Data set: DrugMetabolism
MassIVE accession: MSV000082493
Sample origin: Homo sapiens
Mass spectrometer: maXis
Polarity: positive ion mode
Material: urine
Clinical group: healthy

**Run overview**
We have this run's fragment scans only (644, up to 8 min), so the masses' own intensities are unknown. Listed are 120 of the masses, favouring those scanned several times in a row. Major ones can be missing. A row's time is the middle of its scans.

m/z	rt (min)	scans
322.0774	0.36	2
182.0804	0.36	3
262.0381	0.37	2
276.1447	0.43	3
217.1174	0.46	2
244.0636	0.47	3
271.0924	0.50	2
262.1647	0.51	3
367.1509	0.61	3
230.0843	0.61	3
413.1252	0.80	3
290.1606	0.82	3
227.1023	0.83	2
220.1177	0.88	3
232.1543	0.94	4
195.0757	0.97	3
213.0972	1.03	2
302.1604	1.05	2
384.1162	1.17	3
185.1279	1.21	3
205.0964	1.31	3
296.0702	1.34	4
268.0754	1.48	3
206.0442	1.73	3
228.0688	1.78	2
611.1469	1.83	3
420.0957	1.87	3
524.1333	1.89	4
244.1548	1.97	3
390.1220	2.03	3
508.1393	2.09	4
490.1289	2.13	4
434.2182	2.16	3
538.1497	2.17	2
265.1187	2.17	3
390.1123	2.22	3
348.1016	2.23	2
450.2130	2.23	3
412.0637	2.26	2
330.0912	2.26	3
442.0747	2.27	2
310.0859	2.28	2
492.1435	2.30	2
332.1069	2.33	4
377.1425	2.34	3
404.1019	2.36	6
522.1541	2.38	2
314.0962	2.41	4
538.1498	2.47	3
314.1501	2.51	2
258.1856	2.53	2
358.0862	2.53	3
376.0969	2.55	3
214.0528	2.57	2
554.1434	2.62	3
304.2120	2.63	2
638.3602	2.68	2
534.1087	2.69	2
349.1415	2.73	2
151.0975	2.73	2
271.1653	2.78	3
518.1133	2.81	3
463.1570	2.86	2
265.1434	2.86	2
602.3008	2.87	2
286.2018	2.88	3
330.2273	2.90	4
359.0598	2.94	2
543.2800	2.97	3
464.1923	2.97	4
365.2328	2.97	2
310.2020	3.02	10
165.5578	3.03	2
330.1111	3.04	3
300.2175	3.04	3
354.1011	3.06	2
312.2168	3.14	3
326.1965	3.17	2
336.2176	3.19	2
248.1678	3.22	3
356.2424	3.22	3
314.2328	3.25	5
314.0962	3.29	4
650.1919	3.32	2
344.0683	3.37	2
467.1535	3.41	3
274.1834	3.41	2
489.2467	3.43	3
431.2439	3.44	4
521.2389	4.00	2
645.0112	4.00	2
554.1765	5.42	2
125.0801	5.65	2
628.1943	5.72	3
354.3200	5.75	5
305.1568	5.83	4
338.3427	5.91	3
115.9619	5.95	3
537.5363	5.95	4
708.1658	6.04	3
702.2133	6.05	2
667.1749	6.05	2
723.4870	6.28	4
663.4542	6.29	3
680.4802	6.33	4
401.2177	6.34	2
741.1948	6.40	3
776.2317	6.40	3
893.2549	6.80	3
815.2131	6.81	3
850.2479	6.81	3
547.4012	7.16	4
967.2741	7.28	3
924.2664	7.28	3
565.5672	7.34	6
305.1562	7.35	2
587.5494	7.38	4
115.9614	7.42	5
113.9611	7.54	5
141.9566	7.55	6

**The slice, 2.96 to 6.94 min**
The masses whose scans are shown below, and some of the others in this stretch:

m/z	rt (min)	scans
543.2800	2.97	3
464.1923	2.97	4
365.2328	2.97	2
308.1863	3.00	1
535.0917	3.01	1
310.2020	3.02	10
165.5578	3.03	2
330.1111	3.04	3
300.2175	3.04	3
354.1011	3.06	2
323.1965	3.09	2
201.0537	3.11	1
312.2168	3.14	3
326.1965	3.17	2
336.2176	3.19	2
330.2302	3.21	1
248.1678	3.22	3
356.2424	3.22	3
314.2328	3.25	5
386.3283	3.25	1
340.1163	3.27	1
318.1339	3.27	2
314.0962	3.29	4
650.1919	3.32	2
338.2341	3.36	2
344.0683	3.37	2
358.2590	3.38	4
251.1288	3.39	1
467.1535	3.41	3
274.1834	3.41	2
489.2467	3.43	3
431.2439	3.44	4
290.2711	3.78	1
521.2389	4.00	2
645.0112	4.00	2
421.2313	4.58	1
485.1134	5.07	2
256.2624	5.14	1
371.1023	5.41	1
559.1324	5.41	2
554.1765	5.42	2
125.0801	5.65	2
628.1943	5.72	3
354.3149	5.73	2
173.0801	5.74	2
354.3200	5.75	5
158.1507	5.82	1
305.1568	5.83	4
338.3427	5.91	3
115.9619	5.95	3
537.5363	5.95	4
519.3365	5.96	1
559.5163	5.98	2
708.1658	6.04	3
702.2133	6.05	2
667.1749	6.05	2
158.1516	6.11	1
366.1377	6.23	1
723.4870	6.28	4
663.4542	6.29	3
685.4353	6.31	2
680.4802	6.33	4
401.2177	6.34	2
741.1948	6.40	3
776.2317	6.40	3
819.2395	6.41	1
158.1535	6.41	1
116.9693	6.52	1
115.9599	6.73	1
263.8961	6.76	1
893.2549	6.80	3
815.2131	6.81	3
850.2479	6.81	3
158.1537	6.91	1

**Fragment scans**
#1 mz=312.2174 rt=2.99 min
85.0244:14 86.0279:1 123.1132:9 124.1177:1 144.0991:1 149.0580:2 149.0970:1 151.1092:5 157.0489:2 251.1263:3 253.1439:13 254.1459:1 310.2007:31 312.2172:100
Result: Best ion formula, uncertain: C17H30NO4+.

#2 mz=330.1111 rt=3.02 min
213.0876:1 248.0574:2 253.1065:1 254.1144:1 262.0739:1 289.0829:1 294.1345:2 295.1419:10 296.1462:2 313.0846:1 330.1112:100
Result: Best ion formula, uncertain: C16H17ClN5O+.
Peak formulas, by exact mass: 248.0574 = C12H11ClN3O+ loss of C4H6N2 | 253.1065 = C14H13N4O+ loss of C2H4ClN | 262.0739 = C13H13ClN3O+ loss of C3H4N2 | 289.0829 = C14H14ClN4O+ loss of C2H3N | 294.1345 = C16H16N5O+ loss of HCl | 313.0846 = C16H14ClN4O+ loss of NH3 | 330.1112 = C16H17ClN5O+ precursor

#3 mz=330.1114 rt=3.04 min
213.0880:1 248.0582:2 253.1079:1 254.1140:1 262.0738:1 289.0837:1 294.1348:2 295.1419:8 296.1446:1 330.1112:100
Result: Best ion formula, uncertain: C16H17ClN5O+.
Peak formulas, by exact mass: 248.0582 = C12H11ClN3O+ loss of C4H6N2 | 253.1079 = C14H13N4O+ loss of C2H4ClN | 262.0738 = C13H13ClN3O+ loss of C3H4N2 | 289.0837 = C14H14ClN4O+ loss of C2H3N | 294.1348 = C16H16N5O+ loss of HCl | 330.1112 = C16H17ClN5O+ precursor

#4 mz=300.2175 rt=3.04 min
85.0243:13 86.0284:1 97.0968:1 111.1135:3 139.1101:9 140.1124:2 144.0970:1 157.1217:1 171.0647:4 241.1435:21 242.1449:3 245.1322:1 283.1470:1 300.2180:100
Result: Best ion formula, uncertain: C16H30NO4+. This scan alone may not settle the call.
Peak formulas, by exact mass: 139.1101 = C9H15O+ loss of C7H15NO3 | 157.1217 = C9H17O2+ loss of C7H13NO2 | 171.0647 = C8H11O4+ loss of C8H19N | 241.1435 = C13H21O4+ loss of C3H9N | 300.2180 = C16H30NO4+ precursor

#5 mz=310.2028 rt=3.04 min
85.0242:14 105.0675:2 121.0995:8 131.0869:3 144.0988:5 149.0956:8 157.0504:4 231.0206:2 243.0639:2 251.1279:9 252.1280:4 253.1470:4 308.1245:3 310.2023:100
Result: Best ion formula, uncertain: C17H28NO4+.

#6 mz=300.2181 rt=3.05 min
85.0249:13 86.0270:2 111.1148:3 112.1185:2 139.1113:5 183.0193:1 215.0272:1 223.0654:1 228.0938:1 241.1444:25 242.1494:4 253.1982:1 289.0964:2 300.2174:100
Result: Composition C16H30NO4+; not identified further.

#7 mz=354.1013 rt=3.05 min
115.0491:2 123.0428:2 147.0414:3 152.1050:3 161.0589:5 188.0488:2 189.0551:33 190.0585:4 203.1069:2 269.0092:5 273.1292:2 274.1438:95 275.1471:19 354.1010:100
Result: C16H20NO6S+; most likely C16H19NO6S as [M+H]+. No structure assigned.
Peak formulas, by exact mass: 161.0589 = C10H9O2+ loss of C6H11NO4S | 269.0092 = C11H9O6S+ loss of C5H11N | 274.1438 = C16H20NO3+ loss of SO3 | 354.1010 = C16H20NO6S+ precursor
Candidates for C16H19NO6S [M+H]+, with the chance of each: O=C(C=CC=Cc1ccc(OS(=O)(=O)O)c(O)c1)N1CCCCC1 (in silico) (8%) | O=C(C=CC=Cc1ccc(O)c(OS(=O)(=O)O)c1)N1CCCCC1 (in silico) (7%) | something else (85%)

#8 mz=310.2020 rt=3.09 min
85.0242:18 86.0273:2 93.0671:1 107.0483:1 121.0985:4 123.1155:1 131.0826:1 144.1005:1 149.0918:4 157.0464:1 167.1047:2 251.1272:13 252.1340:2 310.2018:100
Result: Best ion formula, uncertain: C17H28NO4+. This scan alone may not settle the call.

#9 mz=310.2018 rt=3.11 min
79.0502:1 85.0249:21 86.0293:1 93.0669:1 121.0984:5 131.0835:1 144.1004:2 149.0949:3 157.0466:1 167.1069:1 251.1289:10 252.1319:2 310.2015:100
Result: Best ion formula, uncertain: C17H28NO4+. This scan alone may not settle the call.

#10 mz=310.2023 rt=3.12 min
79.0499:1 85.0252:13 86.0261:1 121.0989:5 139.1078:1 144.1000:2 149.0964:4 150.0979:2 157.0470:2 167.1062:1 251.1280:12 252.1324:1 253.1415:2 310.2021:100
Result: Composition C17H28NO4+; not identified further. Likely class: Fatty Acyls.
Peak formulas, by exact mass: 121.0989 = C9H13+ loss of C8H15NO4 | 144.1000 = C7H14NO2+ loss of C10H14O2 | 149.0964 = C10H13O+ loss of C7H15NO3 | 157.0470 = C7H9O4+ loss of C10H19N | 167.1062 = C10H15O2+ loss of C7H13NO2 | 251.1280 = C14H19O4+ loss of C3H9N | 253.1415 = C14H21O4+ loss of C3H7N | 310.2021 = C17H28NO4+ precursor

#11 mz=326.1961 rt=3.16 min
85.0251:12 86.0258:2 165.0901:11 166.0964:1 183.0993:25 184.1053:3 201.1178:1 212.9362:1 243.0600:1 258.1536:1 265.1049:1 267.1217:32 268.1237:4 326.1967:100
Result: Best ion formula, uncertain: C17H28NO5+. This spectrum alone may not be enough to confirm it.
Peak formulas, by exact mass: 165.0901 = C10H13O2+ loss of C7H15NO3 | 183.0993 = C10H15O3+ loss of C7H13NO2 | 267.1217 = C14H19O5+ loss of C3H9N | 326.1967 = C17H28NO5+ precursor

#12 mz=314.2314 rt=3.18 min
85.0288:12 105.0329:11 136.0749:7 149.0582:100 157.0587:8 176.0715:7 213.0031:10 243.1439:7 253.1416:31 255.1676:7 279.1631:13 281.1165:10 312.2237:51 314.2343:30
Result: Composition C17H32NO4+; not identified further. This scan alone may not settle the call.
Peak formulas, by exact mass: 85.0288 = C4H5O2+ | 105.0329 = C7H5O+ | 136.0749 = C8H10NO+ | 149.0582 = C9H9O2+

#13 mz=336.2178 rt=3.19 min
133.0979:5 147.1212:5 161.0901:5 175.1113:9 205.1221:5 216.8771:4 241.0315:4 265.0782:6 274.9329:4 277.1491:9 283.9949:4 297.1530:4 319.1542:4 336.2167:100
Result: Composition C19H30NO4+; not identified further. This scan alone may not settle the call.

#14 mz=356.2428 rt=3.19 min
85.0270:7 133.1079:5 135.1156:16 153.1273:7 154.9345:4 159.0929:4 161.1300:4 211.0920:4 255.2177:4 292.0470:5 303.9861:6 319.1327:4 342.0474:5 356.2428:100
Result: Best ion formula, uncertain: C19H34NO5+. This scan alone may not settle the call.

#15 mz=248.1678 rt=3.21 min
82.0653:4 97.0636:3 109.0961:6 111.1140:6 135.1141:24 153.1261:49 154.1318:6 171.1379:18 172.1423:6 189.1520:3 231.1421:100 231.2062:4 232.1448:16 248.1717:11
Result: Best ion formula, uncertain: C12H26NO2S+. This ion alone may not settle the call.

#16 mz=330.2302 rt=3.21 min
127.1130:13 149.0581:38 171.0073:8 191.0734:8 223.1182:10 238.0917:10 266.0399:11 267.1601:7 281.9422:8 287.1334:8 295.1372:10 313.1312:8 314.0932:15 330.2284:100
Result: Best ion formula, uncertain: C17H32NO5+. This scan alone may not settle the call.

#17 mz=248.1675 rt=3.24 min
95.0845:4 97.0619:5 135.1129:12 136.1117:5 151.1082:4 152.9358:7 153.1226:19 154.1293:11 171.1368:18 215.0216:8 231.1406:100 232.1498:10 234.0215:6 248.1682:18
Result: Best ion formula, uncertain: C12H26NO2S+. This ion alone may not settle the call.
Peak formulas, by exact mass: 95.0845 = C7H11+ | 171.1368 = C10H19O2+ loss of C2H7NS | 231.1406 = C12H23O2S+ loss of NH3 | 248.1682 = C12H26NO2S+ precursor

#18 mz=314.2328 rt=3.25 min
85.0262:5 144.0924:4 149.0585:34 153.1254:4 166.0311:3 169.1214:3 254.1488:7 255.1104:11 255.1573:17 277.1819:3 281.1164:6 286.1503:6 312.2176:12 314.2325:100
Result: Composition C17H32NO4+; not identified further. This scan alone may not settle the call.
Peak formulas, by exact mass: 85.0262 = C4H5O2+ | 149.0585 = C9H9O2+ | 153.1254 = C10H17O+ loss of C7H15NO3 | 169.1214 = C10H17O2+ loss of C7H15NO2 | 255.1573 = C14H23O4+ loss of C3H9N | 314.2325 = C17H32NO4+ precursor

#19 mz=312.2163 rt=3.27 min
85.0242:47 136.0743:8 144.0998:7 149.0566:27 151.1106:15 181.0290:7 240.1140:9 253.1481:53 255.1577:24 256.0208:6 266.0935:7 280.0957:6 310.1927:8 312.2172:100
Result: Best ion formula, uncertain: C17H30NO4+. This scan alone may not settle the call.

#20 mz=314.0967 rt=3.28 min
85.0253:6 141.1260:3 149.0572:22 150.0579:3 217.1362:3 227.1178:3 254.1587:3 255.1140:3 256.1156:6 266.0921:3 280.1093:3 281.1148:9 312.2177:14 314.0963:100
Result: Losses from the precursor: H2S to 280.1093, CH4S to 266.0921.

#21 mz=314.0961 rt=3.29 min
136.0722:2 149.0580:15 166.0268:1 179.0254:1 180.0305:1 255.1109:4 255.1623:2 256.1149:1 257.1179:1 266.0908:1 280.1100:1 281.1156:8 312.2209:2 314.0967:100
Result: Tentative formulas, best first: C15H21ClNO2S+, score 0.10.

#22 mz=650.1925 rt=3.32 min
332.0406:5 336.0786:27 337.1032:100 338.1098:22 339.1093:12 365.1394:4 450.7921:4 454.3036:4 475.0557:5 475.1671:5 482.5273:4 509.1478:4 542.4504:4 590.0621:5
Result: Tentative formulas, best first: C26H36NO18+, score 0.11.

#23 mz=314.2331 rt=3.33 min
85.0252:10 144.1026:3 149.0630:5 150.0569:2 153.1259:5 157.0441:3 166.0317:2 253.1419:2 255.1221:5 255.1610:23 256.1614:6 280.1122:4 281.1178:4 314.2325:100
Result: Composition C17H32NO4+; not identified further.

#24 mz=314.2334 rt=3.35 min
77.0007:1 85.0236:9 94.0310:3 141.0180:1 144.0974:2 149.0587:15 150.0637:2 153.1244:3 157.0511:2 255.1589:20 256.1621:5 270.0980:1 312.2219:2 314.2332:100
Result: Composition C17H32NO4+; not identified further. Likely class: Fatty Acyls.
Peak formulas, by exact mass: 141.0180 = C6H5O4+ | 149.0587 = C9H9O2+ | 255.1589 = C14H23O4+ loss of C3H9N | 314.2332 = C17H32NO4+ precursor

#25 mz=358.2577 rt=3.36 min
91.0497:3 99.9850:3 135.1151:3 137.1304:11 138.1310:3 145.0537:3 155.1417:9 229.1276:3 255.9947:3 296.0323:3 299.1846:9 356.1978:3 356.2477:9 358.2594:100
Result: Best ion formula, uncertain: C19H36NO5+. This scan alone may not settle the call.

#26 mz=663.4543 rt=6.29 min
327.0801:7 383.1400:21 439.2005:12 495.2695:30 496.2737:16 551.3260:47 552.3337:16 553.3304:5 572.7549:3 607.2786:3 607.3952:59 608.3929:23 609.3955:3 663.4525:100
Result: Neutral formula C42H63O4P ([M+H]+); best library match Tris(2,4-di-tert-butylphenyl)phosphate, SMILES CC(C)(C)c1ccc(OP(=O)(Oc2ccc(C(C)(C)C)cc2C(C)(C)C)Oc2ccc(C(C)(C)C)cc2C(C)(C)C)c(C(C)(C)C)c1. Isomers are not excluded.
Peak formulas, by exact mass: 383.1400 = C22H24O4P+ | 439.2005 = C26H32O4P+ | 551.3260 = C34H48O4P+ loss of C8H16 | 663.4525 = C42H64O4P+ precursor

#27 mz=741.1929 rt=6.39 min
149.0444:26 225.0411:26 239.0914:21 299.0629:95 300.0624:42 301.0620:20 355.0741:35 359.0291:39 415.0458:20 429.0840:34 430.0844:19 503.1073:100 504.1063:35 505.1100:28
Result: Likely siloxane background ion.

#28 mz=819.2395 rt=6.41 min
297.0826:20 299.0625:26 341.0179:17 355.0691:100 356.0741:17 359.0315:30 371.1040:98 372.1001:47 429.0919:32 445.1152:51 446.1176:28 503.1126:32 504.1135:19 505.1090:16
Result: Likely siloxane background ion. This scan alone may not settle the call.

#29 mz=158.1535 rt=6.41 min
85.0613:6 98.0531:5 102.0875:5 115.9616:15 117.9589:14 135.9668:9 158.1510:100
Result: Likely inorganic or metal-containing ion.

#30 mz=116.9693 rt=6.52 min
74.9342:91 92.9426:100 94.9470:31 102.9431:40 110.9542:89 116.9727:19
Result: Likely inorganic or metal-containing ion. This scan alone may not settle the call.

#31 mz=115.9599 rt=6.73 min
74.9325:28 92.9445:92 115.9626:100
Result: Likely inorganic or metal-containing ion. This scan alone may not settle the call.

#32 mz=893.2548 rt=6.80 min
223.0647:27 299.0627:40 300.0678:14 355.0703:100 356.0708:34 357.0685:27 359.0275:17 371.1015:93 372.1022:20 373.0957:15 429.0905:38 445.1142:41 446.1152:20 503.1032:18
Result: Likely siloxane background ion. This scan alone may not settle the call.

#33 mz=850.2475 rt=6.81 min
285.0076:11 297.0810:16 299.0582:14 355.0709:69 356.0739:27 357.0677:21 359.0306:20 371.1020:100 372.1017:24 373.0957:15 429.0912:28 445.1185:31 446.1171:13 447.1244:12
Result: Likely siloxane background ion. This scan alone may not settle the call.

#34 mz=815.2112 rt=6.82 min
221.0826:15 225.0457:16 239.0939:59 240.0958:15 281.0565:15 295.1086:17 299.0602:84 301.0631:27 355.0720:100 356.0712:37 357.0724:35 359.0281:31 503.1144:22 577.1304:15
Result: Likely siloxane background ion. This scan alone may not settle the call.

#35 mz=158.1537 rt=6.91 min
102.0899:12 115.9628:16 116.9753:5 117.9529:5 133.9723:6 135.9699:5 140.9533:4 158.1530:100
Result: Likely inorganic or metal-containing ion.

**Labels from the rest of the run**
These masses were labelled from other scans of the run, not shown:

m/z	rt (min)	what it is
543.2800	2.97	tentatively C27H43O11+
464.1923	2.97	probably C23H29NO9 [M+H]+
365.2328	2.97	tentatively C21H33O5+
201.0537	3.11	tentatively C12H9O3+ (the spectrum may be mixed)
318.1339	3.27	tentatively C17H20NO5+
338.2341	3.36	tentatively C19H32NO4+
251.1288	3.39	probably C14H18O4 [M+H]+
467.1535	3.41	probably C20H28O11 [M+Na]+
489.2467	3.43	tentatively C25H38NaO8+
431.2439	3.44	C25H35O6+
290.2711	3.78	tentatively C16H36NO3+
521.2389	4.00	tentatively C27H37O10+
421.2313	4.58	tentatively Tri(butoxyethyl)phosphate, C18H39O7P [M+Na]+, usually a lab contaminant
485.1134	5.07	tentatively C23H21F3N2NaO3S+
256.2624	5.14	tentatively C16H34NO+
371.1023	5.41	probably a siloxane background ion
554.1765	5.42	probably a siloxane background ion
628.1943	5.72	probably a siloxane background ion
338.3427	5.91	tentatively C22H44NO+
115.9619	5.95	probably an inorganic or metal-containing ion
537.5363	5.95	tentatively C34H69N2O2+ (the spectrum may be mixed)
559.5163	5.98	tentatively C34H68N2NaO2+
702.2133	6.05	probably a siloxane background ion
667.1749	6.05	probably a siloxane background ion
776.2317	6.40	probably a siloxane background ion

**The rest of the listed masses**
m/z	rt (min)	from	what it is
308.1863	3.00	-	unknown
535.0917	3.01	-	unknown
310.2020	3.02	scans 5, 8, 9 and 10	tentatively C17H28NO4+
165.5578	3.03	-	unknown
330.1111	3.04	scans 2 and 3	tentatively C16H17ClN5O+
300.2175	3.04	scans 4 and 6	tentatively C16H30NO4+
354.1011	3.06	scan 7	probably C16H19NO6S [M+H]+
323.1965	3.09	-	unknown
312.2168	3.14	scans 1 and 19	tentatively C17H30NO4+
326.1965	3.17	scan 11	tentatively C17H28NO5+
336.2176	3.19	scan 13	probably C19H30NO4+
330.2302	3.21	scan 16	tentatively C17H32NO5+
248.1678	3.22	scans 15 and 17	tentatively C12H26NO2S+
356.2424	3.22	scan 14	tentatively C19H34NO5+
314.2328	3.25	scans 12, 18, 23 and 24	probably C17H32NO4+
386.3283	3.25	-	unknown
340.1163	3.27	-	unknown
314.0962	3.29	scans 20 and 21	unknown
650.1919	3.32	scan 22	unknown
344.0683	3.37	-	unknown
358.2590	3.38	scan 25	tentatively C19H36NO5+
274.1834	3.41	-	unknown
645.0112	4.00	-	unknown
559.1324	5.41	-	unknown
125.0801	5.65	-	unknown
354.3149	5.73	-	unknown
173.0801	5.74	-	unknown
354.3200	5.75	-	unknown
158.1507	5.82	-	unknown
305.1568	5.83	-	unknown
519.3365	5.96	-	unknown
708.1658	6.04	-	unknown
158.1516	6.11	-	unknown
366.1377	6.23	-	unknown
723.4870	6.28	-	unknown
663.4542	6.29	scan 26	putatively Tris(2,4-di-tert-butylphenyl)phosphate, C42H63O4P [M+H]+, usually a lab contaminant
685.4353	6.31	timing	probably [M+Na]+ of the molecule that gives 663.4542 (putatively Tris(2,4-di-tert-butylphenyl)phosphate), usually a lab contaminant
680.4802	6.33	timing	probably [M+NH4]+ of the molecule that gives 663.4542 (putatively Tris(2,4-di-tert-butylphenyl)phosphate), usually a lab contaminant
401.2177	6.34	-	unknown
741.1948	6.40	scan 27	probably a siloxane background ion
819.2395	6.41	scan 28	probably a siloxane background ion
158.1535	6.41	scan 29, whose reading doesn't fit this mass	unknown
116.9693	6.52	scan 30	probably an inorganic or metal-containing ion
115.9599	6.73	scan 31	probably an inorganic or metal-containing ion
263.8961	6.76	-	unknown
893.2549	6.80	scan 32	probably a siloxane background ion
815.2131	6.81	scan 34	probably a siloxane background ion
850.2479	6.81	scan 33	probably a siloxane background ion
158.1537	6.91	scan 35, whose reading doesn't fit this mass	unknown

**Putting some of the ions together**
- At 6.29 min, 3 masses probably come from one molecule, putatively Tris(2,4-di-tert-butylphenyl)phosphate (C42H63O4P), usually a lab contaminant: 663.4542 [M+H]+, 685.4353 [M+Na]+ and 680.4802 [M+NH4]+.